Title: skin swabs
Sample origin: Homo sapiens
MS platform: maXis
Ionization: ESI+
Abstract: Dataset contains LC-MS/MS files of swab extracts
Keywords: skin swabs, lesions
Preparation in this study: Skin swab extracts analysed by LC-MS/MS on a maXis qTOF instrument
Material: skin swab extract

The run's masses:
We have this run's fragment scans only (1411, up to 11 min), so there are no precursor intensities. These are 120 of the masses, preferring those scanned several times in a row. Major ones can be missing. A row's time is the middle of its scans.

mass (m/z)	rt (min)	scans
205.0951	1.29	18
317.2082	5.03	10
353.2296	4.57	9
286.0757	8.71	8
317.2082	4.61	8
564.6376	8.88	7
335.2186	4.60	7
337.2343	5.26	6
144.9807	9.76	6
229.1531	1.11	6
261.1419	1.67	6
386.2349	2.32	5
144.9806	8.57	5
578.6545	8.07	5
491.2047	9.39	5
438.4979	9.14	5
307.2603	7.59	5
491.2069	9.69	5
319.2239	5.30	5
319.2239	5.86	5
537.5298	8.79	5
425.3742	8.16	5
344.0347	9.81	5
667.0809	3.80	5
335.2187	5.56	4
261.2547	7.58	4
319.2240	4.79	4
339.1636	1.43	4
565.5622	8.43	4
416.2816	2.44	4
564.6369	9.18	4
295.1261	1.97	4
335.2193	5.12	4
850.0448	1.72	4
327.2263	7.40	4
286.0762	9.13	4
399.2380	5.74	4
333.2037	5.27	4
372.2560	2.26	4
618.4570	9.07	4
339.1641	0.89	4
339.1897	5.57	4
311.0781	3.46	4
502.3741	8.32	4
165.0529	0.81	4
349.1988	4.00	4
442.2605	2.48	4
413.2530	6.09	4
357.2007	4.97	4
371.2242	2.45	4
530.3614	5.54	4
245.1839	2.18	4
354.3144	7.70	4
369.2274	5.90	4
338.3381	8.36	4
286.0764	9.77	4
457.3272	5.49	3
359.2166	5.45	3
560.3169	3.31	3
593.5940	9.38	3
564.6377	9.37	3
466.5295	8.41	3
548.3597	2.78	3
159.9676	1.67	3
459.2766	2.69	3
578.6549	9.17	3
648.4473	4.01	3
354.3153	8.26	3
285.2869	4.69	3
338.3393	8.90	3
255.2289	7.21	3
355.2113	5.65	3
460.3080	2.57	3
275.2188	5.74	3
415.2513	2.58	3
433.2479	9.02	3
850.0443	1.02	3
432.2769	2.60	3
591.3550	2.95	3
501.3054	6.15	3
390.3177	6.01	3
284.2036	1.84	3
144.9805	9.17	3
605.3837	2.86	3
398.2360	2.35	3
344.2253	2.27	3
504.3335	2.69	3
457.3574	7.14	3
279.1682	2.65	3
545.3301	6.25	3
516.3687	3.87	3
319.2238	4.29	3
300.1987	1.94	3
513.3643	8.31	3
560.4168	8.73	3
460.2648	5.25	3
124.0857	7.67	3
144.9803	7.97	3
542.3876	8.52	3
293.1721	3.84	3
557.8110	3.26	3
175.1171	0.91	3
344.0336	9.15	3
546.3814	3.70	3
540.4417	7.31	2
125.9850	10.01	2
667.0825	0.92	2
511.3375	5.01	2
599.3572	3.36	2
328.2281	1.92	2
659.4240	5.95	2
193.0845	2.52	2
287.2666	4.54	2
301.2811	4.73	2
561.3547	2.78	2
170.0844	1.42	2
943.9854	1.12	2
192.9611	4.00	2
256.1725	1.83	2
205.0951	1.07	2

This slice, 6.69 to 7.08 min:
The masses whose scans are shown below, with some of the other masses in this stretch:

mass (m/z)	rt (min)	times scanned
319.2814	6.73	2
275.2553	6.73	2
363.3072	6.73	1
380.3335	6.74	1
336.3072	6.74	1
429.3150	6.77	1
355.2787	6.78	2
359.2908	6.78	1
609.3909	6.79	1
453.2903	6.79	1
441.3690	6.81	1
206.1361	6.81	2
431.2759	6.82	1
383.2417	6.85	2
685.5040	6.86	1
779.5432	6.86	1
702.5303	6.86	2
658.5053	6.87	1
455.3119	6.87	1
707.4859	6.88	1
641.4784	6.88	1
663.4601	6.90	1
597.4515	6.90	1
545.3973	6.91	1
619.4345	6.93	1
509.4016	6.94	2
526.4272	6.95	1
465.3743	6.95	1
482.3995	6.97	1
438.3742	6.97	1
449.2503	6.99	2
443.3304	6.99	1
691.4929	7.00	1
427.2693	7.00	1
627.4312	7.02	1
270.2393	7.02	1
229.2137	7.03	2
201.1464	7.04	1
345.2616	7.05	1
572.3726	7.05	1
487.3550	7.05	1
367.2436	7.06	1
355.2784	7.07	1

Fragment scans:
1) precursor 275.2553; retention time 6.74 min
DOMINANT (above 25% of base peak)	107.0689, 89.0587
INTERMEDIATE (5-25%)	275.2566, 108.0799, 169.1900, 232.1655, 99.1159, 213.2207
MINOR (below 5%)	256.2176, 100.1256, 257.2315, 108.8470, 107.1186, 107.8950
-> [M+H]+ of C16H34O3; probably 2-(2-dodecoxyethoxy)ethanol, CCCCCCCCCCCCOCCOCCO or a near isomer. Class: Organooxygen compounds.
Peak formulas, by exact mass: 99.1159 C7H15+ | 107.0689 C4H11O3+ | 213.2207 C14H29O+ | 275.2566 C16H35O3+ precursor

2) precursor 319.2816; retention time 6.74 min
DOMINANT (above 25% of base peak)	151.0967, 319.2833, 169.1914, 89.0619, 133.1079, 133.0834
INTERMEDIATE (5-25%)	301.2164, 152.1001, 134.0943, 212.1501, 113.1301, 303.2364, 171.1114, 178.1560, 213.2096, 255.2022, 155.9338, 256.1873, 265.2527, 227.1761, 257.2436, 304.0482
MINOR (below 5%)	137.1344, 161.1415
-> Composition C18H39O4+; not identified further. A better scan would help confirm this.

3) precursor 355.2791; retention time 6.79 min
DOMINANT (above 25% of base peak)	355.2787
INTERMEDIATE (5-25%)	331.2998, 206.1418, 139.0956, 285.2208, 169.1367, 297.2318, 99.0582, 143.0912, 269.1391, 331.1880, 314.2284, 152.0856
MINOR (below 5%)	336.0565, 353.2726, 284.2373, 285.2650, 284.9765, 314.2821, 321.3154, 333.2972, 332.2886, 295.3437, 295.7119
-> Best ion formula, uncertain: C19H40NaO4+. This ion alone may not settle the call.

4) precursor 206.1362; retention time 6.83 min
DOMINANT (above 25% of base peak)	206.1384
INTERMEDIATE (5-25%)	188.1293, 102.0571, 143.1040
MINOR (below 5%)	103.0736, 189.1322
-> Tentatively Dexpanthenol, CC(C)(CO)C(O)C(=O)NCCCO (C9H19NO4, [M+H]+).
Possible structures for C9H19NO4 [M+H]+ (probability): Dexpanthenol, CC(C)(CO)C(O)C(=O)NCCCO 67% | other 33%
Peak formulas, by exact mass: 103.0736 C5H11O2+ | 188.1293 C9H18NO3+ | 206.1384 C9H20NO4+ precursor

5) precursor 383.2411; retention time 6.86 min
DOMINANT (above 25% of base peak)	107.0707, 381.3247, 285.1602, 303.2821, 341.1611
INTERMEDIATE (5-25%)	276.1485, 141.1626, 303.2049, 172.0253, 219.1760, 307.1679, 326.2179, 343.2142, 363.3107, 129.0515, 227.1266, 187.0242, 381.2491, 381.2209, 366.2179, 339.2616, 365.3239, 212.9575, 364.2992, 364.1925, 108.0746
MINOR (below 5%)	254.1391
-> Best ion formula, uncertain: C18H39O6S+. A better scan would help confirm this. Some main peaks are unassigned, so the spectrum may be mixed.

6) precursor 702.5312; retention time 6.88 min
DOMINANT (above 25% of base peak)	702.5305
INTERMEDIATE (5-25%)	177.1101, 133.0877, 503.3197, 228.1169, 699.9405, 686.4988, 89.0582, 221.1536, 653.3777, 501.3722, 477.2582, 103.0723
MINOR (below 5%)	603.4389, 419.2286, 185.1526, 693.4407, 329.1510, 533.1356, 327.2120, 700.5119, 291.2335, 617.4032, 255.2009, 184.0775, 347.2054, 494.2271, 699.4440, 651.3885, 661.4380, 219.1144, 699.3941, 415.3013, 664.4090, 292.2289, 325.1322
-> Best ion formula, uncertain: C35H76NO12+. A better scan would help confirm this.

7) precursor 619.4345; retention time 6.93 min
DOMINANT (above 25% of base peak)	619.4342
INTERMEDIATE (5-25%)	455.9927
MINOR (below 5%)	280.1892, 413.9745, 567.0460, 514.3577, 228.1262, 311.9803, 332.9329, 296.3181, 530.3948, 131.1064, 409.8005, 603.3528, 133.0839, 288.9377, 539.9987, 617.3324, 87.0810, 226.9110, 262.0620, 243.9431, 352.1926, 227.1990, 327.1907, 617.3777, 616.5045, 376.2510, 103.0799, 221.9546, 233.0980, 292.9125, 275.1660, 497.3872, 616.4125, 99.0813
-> Best ion formula, uncertain: C31H64NaO10+. This ion alone may not settle the call.

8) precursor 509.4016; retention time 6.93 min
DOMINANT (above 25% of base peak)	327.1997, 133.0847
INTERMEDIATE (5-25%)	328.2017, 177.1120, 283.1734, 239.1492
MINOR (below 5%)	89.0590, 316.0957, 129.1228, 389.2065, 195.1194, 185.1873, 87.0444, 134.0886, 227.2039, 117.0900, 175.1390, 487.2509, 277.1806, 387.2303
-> C27H57O8+; most likely C27H56O8 as [M+H]+. No structure assigned.
Possible structures for C27H56O8 [M+H]+ (probability): CCCCC(CCCC)(CCCC)OCCOCCOCCOCCOCCOCCOCCO 10% | CCCCCCCCCCCC(C)OCCOCCOCCOCCOCCOCCOCCO (in silico) 8% | CCCCCCCC(CCCCC)OCCOCCOCCOCCOCCOCCOCCO 6% | other 76%
Peak formulas, by exact mass: 239.1492 C10H23O6+ | 283.1734 C12H27O7+ | 327.1997 C14H31O8+

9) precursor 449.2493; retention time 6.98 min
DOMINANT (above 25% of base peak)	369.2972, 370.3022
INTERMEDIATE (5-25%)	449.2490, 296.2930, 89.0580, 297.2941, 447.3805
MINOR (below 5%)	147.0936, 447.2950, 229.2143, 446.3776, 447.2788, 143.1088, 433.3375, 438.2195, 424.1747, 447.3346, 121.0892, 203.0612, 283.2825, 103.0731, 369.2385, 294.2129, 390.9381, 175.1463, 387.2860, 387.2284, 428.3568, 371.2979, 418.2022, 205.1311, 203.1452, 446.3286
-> [M+Na]+ of C20H42O7S; a weak lead is 2-[2-(2-tetradecoxyethoxy)ethoxy]ethyl hydrogen sulfate, CCCCCCCCCCCCCCOCCOCCOCCOS(=O)(=O)O or something close to it. Class: Organic sulfuric acids and derivatives. A better scan would help confirm this.
Peak formulas, by exact mass: 89.0580 C4H9O2+ | 229.2143 C14H29O2+ | 369.2972 C20H42NaO4+ | 449.2490 C20H42NaO7S+ precursor

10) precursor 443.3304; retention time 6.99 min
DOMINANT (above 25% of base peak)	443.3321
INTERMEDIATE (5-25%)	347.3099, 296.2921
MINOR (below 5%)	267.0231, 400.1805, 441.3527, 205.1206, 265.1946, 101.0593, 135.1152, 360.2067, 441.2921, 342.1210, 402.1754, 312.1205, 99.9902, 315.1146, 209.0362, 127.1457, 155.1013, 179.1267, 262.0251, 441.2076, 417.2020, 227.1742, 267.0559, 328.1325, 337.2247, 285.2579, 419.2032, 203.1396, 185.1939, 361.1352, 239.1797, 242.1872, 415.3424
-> Best ion formula, uncertain: C23H48NaO6+. This ion alone may not settle the call.

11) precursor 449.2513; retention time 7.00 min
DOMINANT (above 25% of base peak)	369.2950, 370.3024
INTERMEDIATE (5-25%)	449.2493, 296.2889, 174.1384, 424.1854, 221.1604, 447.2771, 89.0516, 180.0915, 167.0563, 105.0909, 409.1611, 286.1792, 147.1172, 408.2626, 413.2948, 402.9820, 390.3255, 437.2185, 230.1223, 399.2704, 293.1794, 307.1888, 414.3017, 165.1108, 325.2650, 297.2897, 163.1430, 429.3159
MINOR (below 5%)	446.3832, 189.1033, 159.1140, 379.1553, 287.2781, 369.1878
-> [M+Na]+ of C20H42O7S; probably 2-[2-(2-tetradecoxyethoxy)ethoxy]ethyl hydrogen sulfate, CCCCCCCCCCCCCCOCCOCCOCCOS(=O)(=O)O or a near isomer. Class: Organic sulfuric acids and derivatives. A better scan would help confirm this.
Peak formulas, by exact mass: 105.0909 C5H13O2+ | 147.1172 C11H15+ | 165.1108 C7H17O4+ | 167.0563 C5H11O6+ | 287.2781 C18H39S+ | 293.1794 C14H29O4S+ | 369.2950 C20H42NaO4+ | 399.2704 C20H40NaO6+ | 449.2493 C20H42NaO7S+ precursor

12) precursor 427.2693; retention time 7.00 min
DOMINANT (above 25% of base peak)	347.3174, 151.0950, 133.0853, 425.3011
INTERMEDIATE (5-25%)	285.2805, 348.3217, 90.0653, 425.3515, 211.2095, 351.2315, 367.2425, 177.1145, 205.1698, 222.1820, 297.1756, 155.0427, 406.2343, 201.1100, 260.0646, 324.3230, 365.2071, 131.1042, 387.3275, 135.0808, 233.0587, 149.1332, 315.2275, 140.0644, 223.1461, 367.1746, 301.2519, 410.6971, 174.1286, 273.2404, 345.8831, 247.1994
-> Appears at about the same time as scan 11, and the two masses fit one molecule, C20H42O7S, as [M+Na]+ there and [M+H]+ here. [M+H]+ of C20H42O7S; a weak lead is 2-[2-(2-tetradecoxyethoxy)ethoxy]ethyl hydrogen sulfate, CCCCCCCCCCCCCCOCCOCCOCCOS(=O)(=O)O or something close to it. Class: Organic sulfuric acids and derivatives. A better scan would help confirm this.
Peak formulas, by exact mass: 133.0853 C6H13O3+ | 135.0808 C9H11O+ | 149.1332 C11H17+ | 151.0950 C6H15O4+ | 201.1100 C10H17O4+ | 223.1461 C17H19+ | 273.2404 C16H33O3+ | 285.2805 C18H37O2+ | 297.1756 C13H29O5S+ | 347.3174 C20H43O4+

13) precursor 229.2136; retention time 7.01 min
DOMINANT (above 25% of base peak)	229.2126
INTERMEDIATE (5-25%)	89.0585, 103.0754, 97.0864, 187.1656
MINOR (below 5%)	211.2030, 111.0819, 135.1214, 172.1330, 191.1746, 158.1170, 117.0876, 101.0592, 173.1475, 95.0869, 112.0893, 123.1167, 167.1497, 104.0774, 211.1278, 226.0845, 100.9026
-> Precursor loses H2O to 211.2030, C3H6 to 187.1656. Low-mass fragments fit 89.0585 C4H9O2+. Often a marker: 89.0585 (polyethylene glycol unit); isomers are possible.

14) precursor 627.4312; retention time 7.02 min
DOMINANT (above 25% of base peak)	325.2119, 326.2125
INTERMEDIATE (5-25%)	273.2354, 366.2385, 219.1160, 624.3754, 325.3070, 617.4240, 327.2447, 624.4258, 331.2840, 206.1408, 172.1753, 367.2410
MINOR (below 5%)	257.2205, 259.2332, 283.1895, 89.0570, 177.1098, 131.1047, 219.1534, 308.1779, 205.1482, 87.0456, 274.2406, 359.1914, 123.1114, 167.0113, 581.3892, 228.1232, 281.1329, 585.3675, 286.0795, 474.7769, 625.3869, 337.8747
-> Best ion formula, uncertain: C40H60NaO4+. A better scan would help confirm this.
Peak formulas, by exact mass: 131.1047 C7H15O2+ | 325.2119 C20H30NaO2+ | 325.3070 C21H41O2+ | 331.2840 C19H39O4+

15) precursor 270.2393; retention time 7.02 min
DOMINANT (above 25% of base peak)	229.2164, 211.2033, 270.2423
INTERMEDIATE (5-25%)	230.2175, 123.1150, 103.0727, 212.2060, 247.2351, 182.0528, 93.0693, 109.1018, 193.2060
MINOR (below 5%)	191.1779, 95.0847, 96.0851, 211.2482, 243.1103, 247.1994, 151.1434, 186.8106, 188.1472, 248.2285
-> Best ion formula, uncertain: C16H32NO2+. A better scan would help confirm this.
Peak formulas, by exact mass: 93.0693 C7H9+ | 95.0847 C7H11+ | 109.1018 C8H13+ | 123.1150 C9H15+ | 191.1779 C14H23+ | 211.2033 C14H27O+ | 229.2164 C14H29O2+ | 270.2423 C16H32NO2+ precursor

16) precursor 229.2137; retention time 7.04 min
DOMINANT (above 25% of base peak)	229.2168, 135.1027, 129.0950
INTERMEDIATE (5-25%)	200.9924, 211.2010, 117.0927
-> Best ion formula, uncertain: C14H29O2+. A better scan would help confirm this.

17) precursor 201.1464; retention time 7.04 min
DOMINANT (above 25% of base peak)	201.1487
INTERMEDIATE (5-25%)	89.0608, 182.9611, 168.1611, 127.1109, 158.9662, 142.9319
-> Best ion formula, uncertain: C11H21O3+. A better scan would help confirm this.

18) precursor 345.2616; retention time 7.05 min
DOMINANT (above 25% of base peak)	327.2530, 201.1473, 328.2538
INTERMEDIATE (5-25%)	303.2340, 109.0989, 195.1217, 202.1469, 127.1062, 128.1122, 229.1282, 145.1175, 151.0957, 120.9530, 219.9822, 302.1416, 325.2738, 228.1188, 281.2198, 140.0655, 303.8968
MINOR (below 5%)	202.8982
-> Best ion formula, uncertain: C19H37O5+.
Peak formulas, by exact mass: 151.0957 C6H15O4+ | 195.1217 C8H19O5+ | 201.1473 C11H21O3+ | 327.2530 C19H35O4+

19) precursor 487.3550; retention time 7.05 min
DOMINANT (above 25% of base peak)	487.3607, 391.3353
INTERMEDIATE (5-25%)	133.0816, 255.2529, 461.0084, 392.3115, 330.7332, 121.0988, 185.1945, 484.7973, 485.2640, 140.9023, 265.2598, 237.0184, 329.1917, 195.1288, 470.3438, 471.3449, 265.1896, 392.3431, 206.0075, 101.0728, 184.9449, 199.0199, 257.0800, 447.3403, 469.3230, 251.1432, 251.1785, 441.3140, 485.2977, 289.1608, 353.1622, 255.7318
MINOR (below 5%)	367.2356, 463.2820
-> Best ion formula, uncertain: C25H52NaO7+. This ion alone may not settle the call.

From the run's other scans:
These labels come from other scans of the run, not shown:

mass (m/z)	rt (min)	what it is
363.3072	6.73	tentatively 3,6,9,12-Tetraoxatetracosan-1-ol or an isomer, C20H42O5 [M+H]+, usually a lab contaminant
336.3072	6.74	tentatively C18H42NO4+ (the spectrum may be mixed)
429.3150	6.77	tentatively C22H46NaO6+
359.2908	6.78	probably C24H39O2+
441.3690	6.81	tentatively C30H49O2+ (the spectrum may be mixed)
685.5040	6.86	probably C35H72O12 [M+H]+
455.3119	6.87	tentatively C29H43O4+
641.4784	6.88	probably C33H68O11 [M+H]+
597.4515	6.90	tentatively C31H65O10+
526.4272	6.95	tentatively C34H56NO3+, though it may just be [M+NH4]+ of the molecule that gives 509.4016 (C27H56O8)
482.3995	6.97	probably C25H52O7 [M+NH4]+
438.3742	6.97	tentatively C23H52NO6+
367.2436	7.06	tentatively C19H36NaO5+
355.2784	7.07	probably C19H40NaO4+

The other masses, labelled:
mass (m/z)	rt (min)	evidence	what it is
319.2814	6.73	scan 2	probably C18H39O4+
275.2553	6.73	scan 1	likely 2-(2-dodecoxyethoxy)ethanol or an isomer, C16H34O3 [M+H]+, usually a lab contaminant
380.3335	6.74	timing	probably [M+NH4]+ of the molecule that gives 363.3072 (tentatively 3,6,9,12-Tetraoxatetracosan-1-ol or an isomer), usually a lab contaminant
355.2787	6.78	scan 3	tentatively C19H40NaO4+
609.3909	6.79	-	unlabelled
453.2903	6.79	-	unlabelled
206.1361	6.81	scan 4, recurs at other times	tentatively Dexpanthenol, C9H19NO4 [M+H]+ (perhaps background, or a peak's tail)
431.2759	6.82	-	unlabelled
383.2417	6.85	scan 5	tentatively C18H39O6S+ (the spectrum may be mixed)
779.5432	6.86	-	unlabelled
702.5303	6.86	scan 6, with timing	probably [M+NH4]+ of the molecule that gives 685.5040 (C35H72O12)
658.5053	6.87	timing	probably [M+NH4]+ of the molecule that gives 641.4784 (C33H68O11)
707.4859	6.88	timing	probably [M+Na]+ of the molecule that gives 685.5040 (C35H72O12)
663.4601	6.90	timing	probably [M+Na]+ of the molecule that gives 641.4784 (C33H68O11)
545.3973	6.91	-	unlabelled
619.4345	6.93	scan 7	tentatively C31H64NaO10+
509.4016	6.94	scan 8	probably C27H56O8 [M+H]+
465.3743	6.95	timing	probably [M+H]+ of the molecule that gives 482.3995 (C25H52O7)
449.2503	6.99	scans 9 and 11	likely 2-[2-(2-tetradecoxyethoxy)ethoxy]ethyl hydrogen sulfate or an isomer, C20H42O7S [M+Na]+, usually a lab contaminant
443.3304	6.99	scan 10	tentatively C23H48NaO6+
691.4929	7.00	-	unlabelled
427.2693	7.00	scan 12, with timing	probably [M+H]+ of the molecule that gives 449.2503 (C20H42O7S), usually a lab contaminant
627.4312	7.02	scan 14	tentatively C40H60NaO4+
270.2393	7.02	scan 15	tentatively C16H32NO2+
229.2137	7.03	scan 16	tentatively C14H29O2+
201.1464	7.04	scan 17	tentatively C11H21O3+
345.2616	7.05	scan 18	tentatively C19H37O5+
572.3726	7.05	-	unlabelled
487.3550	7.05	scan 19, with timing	probably [M+Na]+ of the molecule that gives 482.3995 (C25H52O7)

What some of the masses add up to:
- At 6.73 min, 2 masses probably come from one molecule, tentatively 3,6,9,12-Tetraoxatetracosan-1-ol or an isomer (C20H42O5), usually a lab contaminant: 363.3072 [M+H]+ and 380.3335 [M+NH4]+.
- At 6.86 min, 3 masses probably come from one molecule, C35H72O12: 685.5040 [M+H]+, 707.4859 [M+Na]+ and 702.5303 [M+NH4]+.
- At 6.88 min, 3 masses probably come from one molecule, C33H68O11: 641.4784 [M+H]+, 663.4601 [M+Na]+ and 658.5053 [M+NH4]+.
- At 6.97 min, 3 masses probably come from one molecule, C25H52O7: 482.3995 [M+NH4]+, 465.3743 [M+H]+ and 487.3550 [M+Na]+.
- At 6.99 min, 2 masses probably come from one molecule, likely 2-[2-(2-tetradecoxyethoxy)ethoxy]ethyl hydrogen sulfate or an isomer (C20H42O7S), usually a lab contaminant: 449.2503 [M+Na]+ and 427.2693 [M+H]+.